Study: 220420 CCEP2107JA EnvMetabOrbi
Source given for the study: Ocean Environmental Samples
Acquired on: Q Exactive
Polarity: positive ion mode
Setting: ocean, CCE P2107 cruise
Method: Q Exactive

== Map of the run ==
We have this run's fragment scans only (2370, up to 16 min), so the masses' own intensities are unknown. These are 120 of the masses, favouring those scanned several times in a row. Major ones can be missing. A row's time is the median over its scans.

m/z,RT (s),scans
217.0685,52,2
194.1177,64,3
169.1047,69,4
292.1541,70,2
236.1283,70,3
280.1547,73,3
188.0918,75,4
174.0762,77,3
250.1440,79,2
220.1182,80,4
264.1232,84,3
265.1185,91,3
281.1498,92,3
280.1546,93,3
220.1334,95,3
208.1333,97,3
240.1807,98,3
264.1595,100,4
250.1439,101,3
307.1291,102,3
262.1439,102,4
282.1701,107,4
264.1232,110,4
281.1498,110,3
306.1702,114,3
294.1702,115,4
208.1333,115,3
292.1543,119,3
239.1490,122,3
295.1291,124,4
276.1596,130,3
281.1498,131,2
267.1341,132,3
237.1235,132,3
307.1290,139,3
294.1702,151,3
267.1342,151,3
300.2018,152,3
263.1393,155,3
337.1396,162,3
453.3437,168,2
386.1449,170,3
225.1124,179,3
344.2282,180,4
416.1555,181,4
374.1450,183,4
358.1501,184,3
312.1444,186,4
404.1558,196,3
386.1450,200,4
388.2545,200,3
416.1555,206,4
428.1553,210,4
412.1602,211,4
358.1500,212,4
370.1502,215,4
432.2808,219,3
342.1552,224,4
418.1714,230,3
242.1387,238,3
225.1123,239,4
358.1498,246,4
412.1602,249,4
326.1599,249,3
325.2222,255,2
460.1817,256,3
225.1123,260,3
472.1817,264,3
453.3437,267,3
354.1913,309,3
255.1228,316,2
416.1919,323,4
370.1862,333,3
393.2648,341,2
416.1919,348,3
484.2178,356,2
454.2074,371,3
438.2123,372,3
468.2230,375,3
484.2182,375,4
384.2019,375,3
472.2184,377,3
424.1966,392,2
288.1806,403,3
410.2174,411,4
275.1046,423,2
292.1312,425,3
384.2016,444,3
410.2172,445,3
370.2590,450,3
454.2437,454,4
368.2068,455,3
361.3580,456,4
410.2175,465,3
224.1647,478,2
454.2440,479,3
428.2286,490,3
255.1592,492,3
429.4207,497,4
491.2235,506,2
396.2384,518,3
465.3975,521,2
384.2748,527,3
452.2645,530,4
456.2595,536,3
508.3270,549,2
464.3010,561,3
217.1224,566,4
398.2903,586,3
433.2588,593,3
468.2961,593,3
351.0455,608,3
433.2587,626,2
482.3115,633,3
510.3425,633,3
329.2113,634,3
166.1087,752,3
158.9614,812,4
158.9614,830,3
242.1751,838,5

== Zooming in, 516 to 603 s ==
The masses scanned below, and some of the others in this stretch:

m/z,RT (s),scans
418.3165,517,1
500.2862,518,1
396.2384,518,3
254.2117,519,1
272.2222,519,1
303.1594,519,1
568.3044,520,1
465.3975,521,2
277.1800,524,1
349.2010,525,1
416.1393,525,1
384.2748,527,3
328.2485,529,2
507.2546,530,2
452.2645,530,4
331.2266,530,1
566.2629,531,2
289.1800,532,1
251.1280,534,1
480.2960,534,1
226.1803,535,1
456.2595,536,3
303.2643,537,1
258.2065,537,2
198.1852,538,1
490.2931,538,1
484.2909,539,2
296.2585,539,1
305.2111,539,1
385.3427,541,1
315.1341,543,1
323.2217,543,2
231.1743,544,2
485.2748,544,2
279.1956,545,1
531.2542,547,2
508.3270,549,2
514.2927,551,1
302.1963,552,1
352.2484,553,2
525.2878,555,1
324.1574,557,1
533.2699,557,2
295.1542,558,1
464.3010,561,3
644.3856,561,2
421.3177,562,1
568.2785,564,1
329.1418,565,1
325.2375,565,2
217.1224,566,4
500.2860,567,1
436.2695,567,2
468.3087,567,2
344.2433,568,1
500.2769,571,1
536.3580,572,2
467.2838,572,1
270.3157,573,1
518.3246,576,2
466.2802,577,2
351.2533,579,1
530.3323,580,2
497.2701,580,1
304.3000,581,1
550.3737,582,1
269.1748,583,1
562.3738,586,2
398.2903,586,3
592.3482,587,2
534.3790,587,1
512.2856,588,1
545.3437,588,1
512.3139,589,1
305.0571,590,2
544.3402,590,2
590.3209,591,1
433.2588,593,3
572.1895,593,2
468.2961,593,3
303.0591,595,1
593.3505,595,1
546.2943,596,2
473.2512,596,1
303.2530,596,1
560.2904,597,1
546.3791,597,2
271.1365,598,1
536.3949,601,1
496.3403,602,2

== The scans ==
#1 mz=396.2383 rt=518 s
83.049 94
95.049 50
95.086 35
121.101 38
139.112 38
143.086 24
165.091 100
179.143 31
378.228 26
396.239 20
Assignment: The ion is C21H34NO6+. Estimated probability 1.00.
Assigned peaks:
  396.239 = C21H34NO6+ precursor
  378.228 = C21H32NO5+ (loss of H2O)
  179.143 = C12H19O+
  165.091 = C10H13O2+
  143.086 = C11H11+
  139.112 = C9H15O+
  121.101 = C9H13+
  95.086 = C7H11+
  95.049 = C6H7O+
  83.049 = C5H7O+

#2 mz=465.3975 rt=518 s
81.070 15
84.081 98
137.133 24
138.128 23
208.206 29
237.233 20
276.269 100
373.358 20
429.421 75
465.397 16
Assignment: Mass differences fit HCl to 429.421. Small ions: 138.128 C9H16N+, 137.133 C10H17+, 84.081 C5H10N+, 81.070 C6H9+. Often a marker: 84.081 (lysine or pipecolate immonium); isomers are possible. No confident formula. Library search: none.

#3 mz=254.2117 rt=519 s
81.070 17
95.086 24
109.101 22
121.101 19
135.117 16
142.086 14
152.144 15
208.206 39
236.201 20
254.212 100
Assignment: The ion is C15H28NO2+. Estimated probability 0.99.
Assigned peaks:
  254.212 = C15H28NO2+ precursor
  236.201 = C15H26NO+ (loss of H2O)
  208.206 = C14H26N+ (loss of CH2O2)
  152.144 = C10H18N+
  142.086 = C7H12NO2+
  135.117 = C10H15+
  121.101 = C9H13+
  109.101 = C8H13+
  95.086 = C7H11+
  81.070 = C6H9+

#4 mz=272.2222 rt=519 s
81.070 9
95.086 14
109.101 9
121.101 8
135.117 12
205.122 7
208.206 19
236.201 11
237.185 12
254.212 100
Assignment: Ion C15H30NO3+, likely [M+H]+ of C15H29NO3; structure open. Estimated probability 0.97.
Structure candidates for C15H29NO3 [M+H]+, most likely first:
  15-amino-15-oxopentadecanoic acid, NC(=O)CCCCCCCCCCCCCC(=O)O (in silico): 16%
  none of these: 84%
Assigned peaks:
  254.212 = C15H28NO2+ (loss of H2O)
  237.185 = C15H25O2+ (loss of H2O + NH3)
  236.201 = C15H26NO+ (loss of 2 H2O)
  208.206 = C14H26N+ (loss of CH2O2 + H2O)
  135.117 = C10H15+
  121.101 = C9H13+
  109.101 = C8H13+
  95.086 = C7H11+
  81.070 = C6H9+

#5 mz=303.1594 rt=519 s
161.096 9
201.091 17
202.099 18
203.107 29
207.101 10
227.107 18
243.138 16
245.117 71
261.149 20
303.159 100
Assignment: The ion is C18H23O4+. Estimated probability 1.00.
Assigned peaks:
  303.159 = C18H23O4+ precursor
  261.149 = C16H21O3+ (loss of C2H2O)
  245.117 = C15H17O3+ (loss of C3H6O)
  243.138 = C16H19O2+ (loss of C2H4O2)
  227.107 = C15H15O2+ (loss of C3H8O2)
  207.101 = C12H15O3+ (loss of C6H8O)
  203.107 = C13H15O2+
  202.099 = C13H14O2+•
  201.091 = C13H13O2+
  161.096 = C11H13O+

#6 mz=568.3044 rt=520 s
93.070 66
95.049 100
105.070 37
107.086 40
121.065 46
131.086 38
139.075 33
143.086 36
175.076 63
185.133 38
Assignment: Small ions: 143.086 C11H11+, 139.075 C8H11O2+, 131.086 C10H11+, 121.065 C8H9O+, 107.086 C8H11+, 105.070 C8H9+, 95.049 C6H7O+, 93.070 C7H9+. Ranked ion formulas (unconfirmed): C36H42NO5+ 0.08. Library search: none.

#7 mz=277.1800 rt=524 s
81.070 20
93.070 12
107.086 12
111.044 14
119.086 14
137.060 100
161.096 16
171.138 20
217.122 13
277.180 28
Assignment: The ion is C17H25O3+. Estimated probability 1.00.
Assigned peaks:
  277.180 = C17H25O3+ precursor
  217.122 = C14H17O2+ (loss of C3H8O)
  171.138 = C10H19O2+
  161.096 = C11H13O+
  137.060 = C8H9O2+
  119.086 = C9H11+
  111.044 = C6H7O2+
  107.086 = C8H11+
  93.070 = C7H9+
  81.070 = C6H9+

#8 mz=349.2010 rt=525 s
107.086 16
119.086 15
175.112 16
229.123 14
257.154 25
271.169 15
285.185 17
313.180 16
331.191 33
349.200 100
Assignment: The ion is C20H29O5+. Estimated probability 1.00.
Assigned peaks:
  349.200 = C20H29O5+ precursor
  331.191 = C20H27O4+ (loss of H2O)
  313.180 = C20H25O3+ (loss of 2 H2O)
  285.185 = C19H25O2+ (loss of CH2O2 + H2O)
  271.169 = C18H23O2+ (loss of C2H6O3)
  257.154 = C17H21O2+ (loss of C3H8O3)
  229.123 = C15H17O2+
  175.112 = C12H15O+
  119.086 = C9H11+
  107.086 = C8H11+

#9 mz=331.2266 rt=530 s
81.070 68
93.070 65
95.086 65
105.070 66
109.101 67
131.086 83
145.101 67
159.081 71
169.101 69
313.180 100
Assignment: The ion is C21H31O3+. Estimated probability 1.00.
Assigned peaks:
  169.101 = C13H13+
  159.081 = C11H11O+
  145.101 = C11H13+
  131.086 = C10H11+
  109.101 = C8H13+
  105.070 = C8H9+
  95.086 = C7H11+
  93.070 = C7H9+
  81.070 = C6H9+

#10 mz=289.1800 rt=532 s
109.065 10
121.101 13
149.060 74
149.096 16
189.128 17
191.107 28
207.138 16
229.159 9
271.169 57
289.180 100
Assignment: The ion is C18H25O3+. Estimated probability 1.00.
Assigned peaks:
  289.180 = C18H25O3+ precursor
  271.169 = C18H23O2+ (loss of H2O)
  229.159 = C16H21O+ (loss of C2H4O2)
  207.138 = C13H19O2+ (loss of C5H6O)
  191.107 = C12H15O2+ (loss of C6H10O)
  189.128 = C13H17O+
  149.096 = C10H13O+
  149.060 = C9H9O2+
  121.101 = C9H13+
  109.065 = C7H9O+

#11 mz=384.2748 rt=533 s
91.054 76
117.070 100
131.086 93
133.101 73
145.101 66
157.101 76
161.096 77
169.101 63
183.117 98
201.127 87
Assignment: The ion is C21H38NO5+. Estimated probability 0.99.
Assigned peaks:
  201.127 = C14H17O+
  183.117 = C14H15+
  169.101 = C13H13+
  161.096 = C11H13O+
  157.101 = C12H13+
  145.101 = C11H13+
  133.101 = C10H13+
  131.086 = C10H11+
  117.070 = C9H9+
  91.054 = C7H7+

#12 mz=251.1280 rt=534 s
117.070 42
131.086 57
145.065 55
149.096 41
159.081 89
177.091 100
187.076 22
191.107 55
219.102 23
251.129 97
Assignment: The ion is C14H19O4+. Estimated probability 1.00.
Assigned peaks:
  251.129 = C14H19O4+ precursor
  219.102 = C13H15O3+ (loss of CH4O)
  191.107 = C12H15O2+ (loss of C2H4O2)
  187.076 = C12H11O2+
  177.091 = C11H13O2+ (loss of C3H6O2)
  159.081 = C11H11O+ (loss of C3H8O3)
  149.096 = C10H13O+
  145.065 = C10H9O+
  131.086 = C10H11+
  117.070 = C9H9+

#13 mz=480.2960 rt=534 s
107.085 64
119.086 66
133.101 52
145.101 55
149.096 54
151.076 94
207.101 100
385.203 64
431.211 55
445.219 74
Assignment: Ion C26H42NO7+, likely [M+NH4]+ of C26H38O7; structure open. Estimated probability 0.84.
Assigned peaks:
  207.101 = C12H15O3+
  151.076 = C9H11O2+
  149.096 = C10H13O+
  145.101 = C11H13+
  133.101 = C10H13+
  119.086 = C9H11+
  107.085 = C8H11+

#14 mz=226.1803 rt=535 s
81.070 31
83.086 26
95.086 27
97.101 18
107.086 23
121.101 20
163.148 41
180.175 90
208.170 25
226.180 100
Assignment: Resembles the [M+H-H2O]+ spectrum of Brassylic acid (O=C(O)CCCCCCCCCCCC(=O)O, m/z 227.1642); the precursor differs by +HN -O. Ion formula C13H24NO2+. Probably O replaced by NH (such as acid to amide); the site is not known. Treat the relationship as a lead only.
Assigned peaks:
  226.180 = C13H24NO2+ precursor
  208.170 = C13H22NO+ (loss of H2O)
  180.175 = C12H22N+ (loss of CH2O2)
  163.148 = C12H19+ (loss of CH5NO2)
  121.101 = C9H13+
  107.086 = C8H11+
  97.101 = C7H13+
  95.086 = C7H11+
  83.086 = C6H11+
  81.070 = C6H9+

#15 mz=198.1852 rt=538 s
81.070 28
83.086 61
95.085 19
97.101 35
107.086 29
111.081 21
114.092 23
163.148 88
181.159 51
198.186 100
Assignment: Level 3: related to the [M+H-H2O]+ ion of 3-hydroxylauric acid, CCCCCCCCCC(O)CC(=O)O, with +HN -O (-0.9840 Da). That gives C12H24NO+. Likely change: O replaced by NH (such as acid to amide). The formula is firmer than the structure.
Assigned peaks:
  198.186 = C12H24NO+ precursor
  181.159 = C12H21O+ (loss of NH3)
  163.148 = C12H19+ (loss of H2O + NH3)
  114.092 = C6H12NO+ (loss of C6H12)
  111.081 = C7H11O+ (loss of C5H13N)
  107.086 = C8H11+
  97.101 = C7H13+
  95.085 = C7H11+
  83.086 = C6H11+
  81.070 = C6H9+

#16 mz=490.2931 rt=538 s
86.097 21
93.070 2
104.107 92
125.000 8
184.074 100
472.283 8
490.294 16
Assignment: LPC 16:3, C24H44NO7P, [M+H]+; lysophosphatidylcholine by its class-specific fragments.
Assigned peaks:
  490.294 = C24H45NO7P+ precursor
  472.283 = C24H43NO6P+ (loss of H2O)
  184.074 = C5H15NO4P+
  125.000 = C2H6O4P+
  104.107 = C5H14NO+
  86.097 = C5H12N+

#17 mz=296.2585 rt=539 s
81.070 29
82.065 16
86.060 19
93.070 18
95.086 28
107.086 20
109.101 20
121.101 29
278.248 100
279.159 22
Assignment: The ion is C18H34NO2+. Estimated probability 0.99.
Assigned peaks:
  278.248 = C18H32NO+ (loss of H2O)
  121.101 = C9H13+
  109.101 = C8H13+
  107.086 = C8H11+
  95.086 = C7H11+
  93.070 = C7H9+
  86.060 = C4H8NO+
  82.065 = C5H8N+
  81.070 = C6H9+

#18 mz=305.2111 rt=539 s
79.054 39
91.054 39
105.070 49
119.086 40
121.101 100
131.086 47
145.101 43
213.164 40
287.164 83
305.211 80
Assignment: The ion is C19H29O3+. Estimated probability 0.99.
Assigned peaks:
  305.211 = C19H29O3+ precursor
  213.164 = C16H21+ (loss of C3H8O3)
  145.101 = C11H13+
  131.086 = C10H11+
  121.101 = C9H13+
  119.086 = C9H11+
  105.070 = C8H9+
  91.054 = C7H7+
  79.054 = C6H7+

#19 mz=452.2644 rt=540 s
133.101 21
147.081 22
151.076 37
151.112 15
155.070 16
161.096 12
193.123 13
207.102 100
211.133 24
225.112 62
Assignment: Ion C24H38NO7+, likely [M+NH4]+ of C24H34O7; structure open. Estimated probability 0.99.
Assigned peaks:
  225.112 = C12H17O4+
  211.133 = C12H19O3+
  207.102 = C12H15O3+
  193.123 = C12H17O2+
  161.096 = C11H13O+
  155.070 = C8H11O3+
  151.112 = C10H15O+
  151.076 = C9H11O2+
  147.081 = C10H11O+
  133.101 = C10H13+

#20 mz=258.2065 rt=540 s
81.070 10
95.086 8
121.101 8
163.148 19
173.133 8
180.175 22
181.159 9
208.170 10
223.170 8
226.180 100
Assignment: The ion is C14H28NO3+. Estimated probability 1.00. Class: Fatty Acyls.
Assigned peaks:
  226.180 = C13H24NO2+ (loss of CH4O)
  223.170 = C14H23O2+ (loss of H2O + NH3)
  208.170 = C13H22NO+
  181.159 = C12H21O+ (loss of C2H7NO2)
  180.175 = C12H22N+ (loss of C2H6O3)
  173.133 = C13H17+
  163.148 = C12H19+
  121.101 = C9H13+
  95.086 = C7H11+
  81.070 = C6H9+

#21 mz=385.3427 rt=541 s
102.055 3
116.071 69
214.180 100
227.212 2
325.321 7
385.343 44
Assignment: Ion C22H45N2O3+, likely [M+H]+ of C22H44N2O3; structure open. Estimated probability 0.99.
Assigned peaks:
  385.343 = C22H45N2O3+ precursor
  325.321 = C20H41N2O+ (loss of C2H4O2)
  214.180 = C12H24NO2+
  116.071 = C5H10NO2+

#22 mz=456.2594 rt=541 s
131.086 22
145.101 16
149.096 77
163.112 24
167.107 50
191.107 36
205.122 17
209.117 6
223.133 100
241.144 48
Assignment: Ion C23H38NO8+, likely [M+NH4]+ of C23H34O8; structure open. Estimated probability 0.99.
Assigned peaks:
  241.144 = C13H21O4+
  223.133 = C13H19O3+
  209.117 = C12H17O3+
  205.122 = C13H17O2+
  191.107 = C12H15O2+
  167.107 = C10H15O2+
  163.112 = C11H15O+
  149.096 = C10H13O+
  145.101 = C11H13+
  131.086 = C10H11+

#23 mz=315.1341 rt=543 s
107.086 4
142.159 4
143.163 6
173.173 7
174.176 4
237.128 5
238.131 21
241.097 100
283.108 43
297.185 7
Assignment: Ion C17H19N2O4+, likely [M+H]+ of C17H18N2O4; structure open. Estimated probability 0.90.
Assigned peaks:
  283.108 = C16H15N2O3+ (loss of CH4O)
  241.097 = C14H13N2O2+ (loss of C3H6O2)

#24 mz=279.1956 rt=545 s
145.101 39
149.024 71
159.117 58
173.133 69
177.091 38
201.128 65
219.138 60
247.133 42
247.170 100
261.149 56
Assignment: The ion is C17H27O3+. Estimated probability 1.00.
Assigned peaks:
  247.170 = C16H23O2+ (loss of CH4O)
  219.138 = C14H19O2+ (loss of C3H8O)
  201.128 = C14H17O+
  177.091 = C11H13O2+
  173.133 = C13H17+
  159.117 = C12H15+
  145.101 = C11H13+

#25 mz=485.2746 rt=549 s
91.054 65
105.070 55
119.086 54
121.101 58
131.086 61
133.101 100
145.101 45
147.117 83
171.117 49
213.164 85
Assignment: A weak lead: MGMG 16:4, C25H40O9, [M+H]+. Estimated probability 0.60.
Assigned peaks:
  213.164 = C16H21+
  171.117 = C13H15+
  147.117 = C11H15+
  145.101 = C11H13+
  133.101 = C10H13+
  131.086 = C10H11+
  121.101 = C9H13+
  119.086 = C9H11+
  105.070 = C8H9+
  91.054 = C7H7+

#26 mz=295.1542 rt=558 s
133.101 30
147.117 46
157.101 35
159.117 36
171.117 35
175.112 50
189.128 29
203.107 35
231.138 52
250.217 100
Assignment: Ion C16H23O5+, likely [M+H]+ of C16H22O5; structure open. Estimated probability 0.92.
Assigned peaks:
  231.138 = C15H19O2+ (loss of CH2O2 + H2O)
  203.107 = C13H15O2+ (loss of C3H8O3)
  189.128 = C13H17O+
  175.112 = C12H15O+
  171.117 = C13H15+
  159.117 = C12H15+
  157.101 = C12H13+
  147.117 = C11H15+
  133.101 = C10H13+

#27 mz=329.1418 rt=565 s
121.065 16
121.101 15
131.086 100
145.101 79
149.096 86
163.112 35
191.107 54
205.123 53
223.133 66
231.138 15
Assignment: Ranked ion formulas (unconfirmed): C19H22ClN2O+ 0.62; C16H25O5S+ 0.16. If right, neutral C19H21ClN2O, [M+H]+. If C19H22ClN2O+: peaks explained: 163.112 C11H15O+, 149.096 C10H13O+, 145.101 C11H13+, 131.086 C10H11+, 121.101 C9H13+, 121.065 C8H9O+. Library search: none.

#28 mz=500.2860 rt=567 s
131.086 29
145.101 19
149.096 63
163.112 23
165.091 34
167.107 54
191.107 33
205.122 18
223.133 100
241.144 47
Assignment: Ranked ion formulas (unconfirmed): C25H42NO9+ 0.76. If right, neutral C25H38O9, [M+NH4]+. If C25H42NO9+: fragment formulas: 241.144 C13H21O4+, 223.133 C13H19O3+, 205.122 C13H17O2+, 191.107 C12H15O2+, 167.107 C10H15O2+, 165.091 C10H13O2+, 163.112 C11H15O+, 149.096 C10H13O+, 145.101 C11H13+, 131.086 C10H11+. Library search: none.

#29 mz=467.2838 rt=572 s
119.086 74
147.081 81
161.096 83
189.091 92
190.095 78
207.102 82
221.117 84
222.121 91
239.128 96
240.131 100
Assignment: Ion C25H40NO7+, likely [M+NH4]+ of C25H36O7; structure open. The selected precursor is its M+1 isotope peak. Estimated probability 0.86.

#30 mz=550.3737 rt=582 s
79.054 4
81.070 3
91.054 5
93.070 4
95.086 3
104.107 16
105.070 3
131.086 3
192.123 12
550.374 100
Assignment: Ion formula probably C31H52NO7+. Estimated probability 0.76.
Assigned peaks:
  550.374 = C31H52NO7+ precursor
  192.123 = C8H18NO4+
  131.086 = C10H11+
  105.070 = C8H9+
  104.107 = C5H14NO+
  95.086 = C7H11+
  93.070 = C7H9+
  91.054 = C7H7+
  81.070 = C6H9+
  79.054 = C6H7+

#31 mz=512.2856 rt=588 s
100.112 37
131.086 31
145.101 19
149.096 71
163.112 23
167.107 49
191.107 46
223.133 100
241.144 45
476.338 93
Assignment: Ion formula probably C26H42NO9+. Estimated probability 0.56.
Assigned peaks:
  241.144 = C13H21O4+
  223.133 = C13H19O3+
  191.107 = C12H15O2+
  167.107 = C10H15O2+
  163.112 = C11H15O+
  149.096 = C10H13O+
  145.101 = C11H13+
  131.086 = C10H11+

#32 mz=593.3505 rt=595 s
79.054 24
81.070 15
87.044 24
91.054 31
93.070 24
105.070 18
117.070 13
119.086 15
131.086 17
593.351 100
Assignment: Ion formula probably C32H50NO9+. The selected precursor is its M+1 isotope peak. Estimated probability 0.60.

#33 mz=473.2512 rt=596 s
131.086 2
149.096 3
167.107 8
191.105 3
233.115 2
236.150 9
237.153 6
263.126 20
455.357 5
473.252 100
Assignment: Ion formula probably C25H38NaO7+. Estimated probability 0.58.
Assigned peaks:
  473.252 = C25H38NaO7+ precursor
  263.126 = C13H20NaO4+
  233.115 = C12H18NaO3+
  191.105 = C10H16NaO2+
  167.107 = C10H15O2+
  149.096 = C10H13O+
  131.086 = C10H11+

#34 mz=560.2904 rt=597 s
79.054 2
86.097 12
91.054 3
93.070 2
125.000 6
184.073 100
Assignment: Ranked ion formulas (unconfirmed): C27H48NO7P2+ 0.54. If right, neutral C27H47NO7P2, [M+H]+. If C27H48NO7P2+: fragment formulas: 184.073 C5H15NO4P+, 125.000 C2H6O4P+, 86.097 C5H12N+. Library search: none.

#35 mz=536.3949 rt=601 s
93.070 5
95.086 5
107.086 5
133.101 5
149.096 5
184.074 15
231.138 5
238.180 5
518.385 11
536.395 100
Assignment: Mass differences fit H2O to 518.385. Small ions: 149.096 C10H13O+, 133.101 C10H13+, 107.086 C8H11+, 95.086 C7H11+, 93.070 C7H9+. No confident formula. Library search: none.

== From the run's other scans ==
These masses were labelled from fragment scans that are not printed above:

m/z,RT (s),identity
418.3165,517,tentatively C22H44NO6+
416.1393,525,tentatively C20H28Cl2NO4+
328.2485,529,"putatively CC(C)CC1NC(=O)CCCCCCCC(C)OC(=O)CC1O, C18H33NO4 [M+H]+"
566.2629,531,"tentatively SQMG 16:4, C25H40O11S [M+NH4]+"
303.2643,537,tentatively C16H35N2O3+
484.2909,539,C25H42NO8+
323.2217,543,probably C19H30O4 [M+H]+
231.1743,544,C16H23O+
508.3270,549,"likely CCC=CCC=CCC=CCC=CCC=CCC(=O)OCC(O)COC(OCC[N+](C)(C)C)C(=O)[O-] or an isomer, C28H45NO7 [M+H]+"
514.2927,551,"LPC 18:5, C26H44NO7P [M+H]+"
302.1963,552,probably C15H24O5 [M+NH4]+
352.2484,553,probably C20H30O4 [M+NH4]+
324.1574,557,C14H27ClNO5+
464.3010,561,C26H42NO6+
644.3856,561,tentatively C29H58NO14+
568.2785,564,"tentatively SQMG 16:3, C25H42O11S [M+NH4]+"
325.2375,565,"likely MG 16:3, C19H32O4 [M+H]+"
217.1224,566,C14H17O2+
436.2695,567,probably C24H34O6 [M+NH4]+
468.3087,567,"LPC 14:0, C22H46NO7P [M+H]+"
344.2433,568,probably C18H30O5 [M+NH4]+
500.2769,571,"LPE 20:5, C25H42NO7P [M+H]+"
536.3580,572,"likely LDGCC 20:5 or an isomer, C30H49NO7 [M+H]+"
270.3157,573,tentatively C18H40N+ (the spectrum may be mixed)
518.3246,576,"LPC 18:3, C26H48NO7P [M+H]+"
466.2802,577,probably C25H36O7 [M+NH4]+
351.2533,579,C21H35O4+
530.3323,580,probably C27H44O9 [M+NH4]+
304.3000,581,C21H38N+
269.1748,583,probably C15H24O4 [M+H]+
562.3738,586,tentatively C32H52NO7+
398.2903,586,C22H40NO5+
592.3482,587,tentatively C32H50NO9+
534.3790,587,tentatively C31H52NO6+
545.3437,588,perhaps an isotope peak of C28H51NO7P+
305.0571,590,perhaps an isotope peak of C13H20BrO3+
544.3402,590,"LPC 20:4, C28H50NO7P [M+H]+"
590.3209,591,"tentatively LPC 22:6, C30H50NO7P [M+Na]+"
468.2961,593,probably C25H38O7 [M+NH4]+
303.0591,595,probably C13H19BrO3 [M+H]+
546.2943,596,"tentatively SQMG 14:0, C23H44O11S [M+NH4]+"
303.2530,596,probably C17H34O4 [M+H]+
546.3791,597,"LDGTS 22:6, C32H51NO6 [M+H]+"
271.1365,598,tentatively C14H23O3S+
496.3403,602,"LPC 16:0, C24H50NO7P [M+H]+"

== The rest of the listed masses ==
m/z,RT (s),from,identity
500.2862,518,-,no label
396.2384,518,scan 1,C21H34NO6+
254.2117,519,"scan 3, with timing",probably [M+H-H2O]+ of the molecule that gives 272.2222 (C15H29NO3)
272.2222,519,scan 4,probably C15H29NO3 [M+H]+
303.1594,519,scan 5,C18H23O4+
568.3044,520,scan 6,no label
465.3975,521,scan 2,no label
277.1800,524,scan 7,C17H25O3+
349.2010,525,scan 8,C20H29O5+
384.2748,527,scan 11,C21H38NO5+
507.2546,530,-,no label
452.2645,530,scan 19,probably C24H34O7 [M+NH4]+
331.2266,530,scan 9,C21H31O3+
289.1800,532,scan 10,C18H25O3+
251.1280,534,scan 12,C14H19O4+
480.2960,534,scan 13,probably C26H38O7 [M+NH4]+
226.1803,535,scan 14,C13H24NO2+
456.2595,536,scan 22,probably C23H34O8 [M+NH4]+
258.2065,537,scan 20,C14H28NO3+
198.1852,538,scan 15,C12H24NO+
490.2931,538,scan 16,"LPC 16:3, C24H44NO7P [M+H]+"
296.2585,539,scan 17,C18H34NO2+
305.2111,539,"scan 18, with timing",probably [M+H-H2O]+ of the molecule that gives 323.2217 (C19H30O4)
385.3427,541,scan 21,probably C22H44N2O3 [M+H]+
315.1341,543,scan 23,probably C17H18N2O4 [M+H]+
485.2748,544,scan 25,"tentatively MGMG 16:4, C25H40O9 [M+H]+"
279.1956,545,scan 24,C17H27O3+
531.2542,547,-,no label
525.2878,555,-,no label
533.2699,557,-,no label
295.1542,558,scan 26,probably C16H22O5 [M+H]+
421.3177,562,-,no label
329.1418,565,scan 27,no label
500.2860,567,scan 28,no label
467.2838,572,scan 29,perhaps an isotope peak of C25H40NO7+
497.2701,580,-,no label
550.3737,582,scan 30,tentatively C31H52NO7+
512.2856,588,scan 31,tentatively C26H42NO9+
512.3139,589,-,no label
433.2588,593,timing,probably [M+H-H2O]+ of the molecule that gives 468.2961 (C25H38O7)
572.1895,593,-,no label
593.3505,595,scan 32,perhaps an isotope peak of C32H50NO9+
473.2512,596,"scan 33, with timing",probably [M+Na]+ of the molecule that gives 468.2961 (C25H38O7)
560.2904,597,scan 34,no label
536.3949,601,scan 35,no label

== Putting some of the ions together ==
- At 519 s, 2 masses probably come from one molecule, C15H29NO3: 272.2222 [M+H]+ and 254.2117 [M+H-H2O]+.
- At 543 s, 2 masses probably come from one molecule, C19H30O4: 323.2217 [M+H]+ and 305.2111 [M+H-H2O]+.
- At 593 s, 3 masses probably come from one molecule, C25H38O7: 468.2961 [M+NH4]+, 473.2512 [M+Na]+ and 433.2588 [M+H-H2O]+.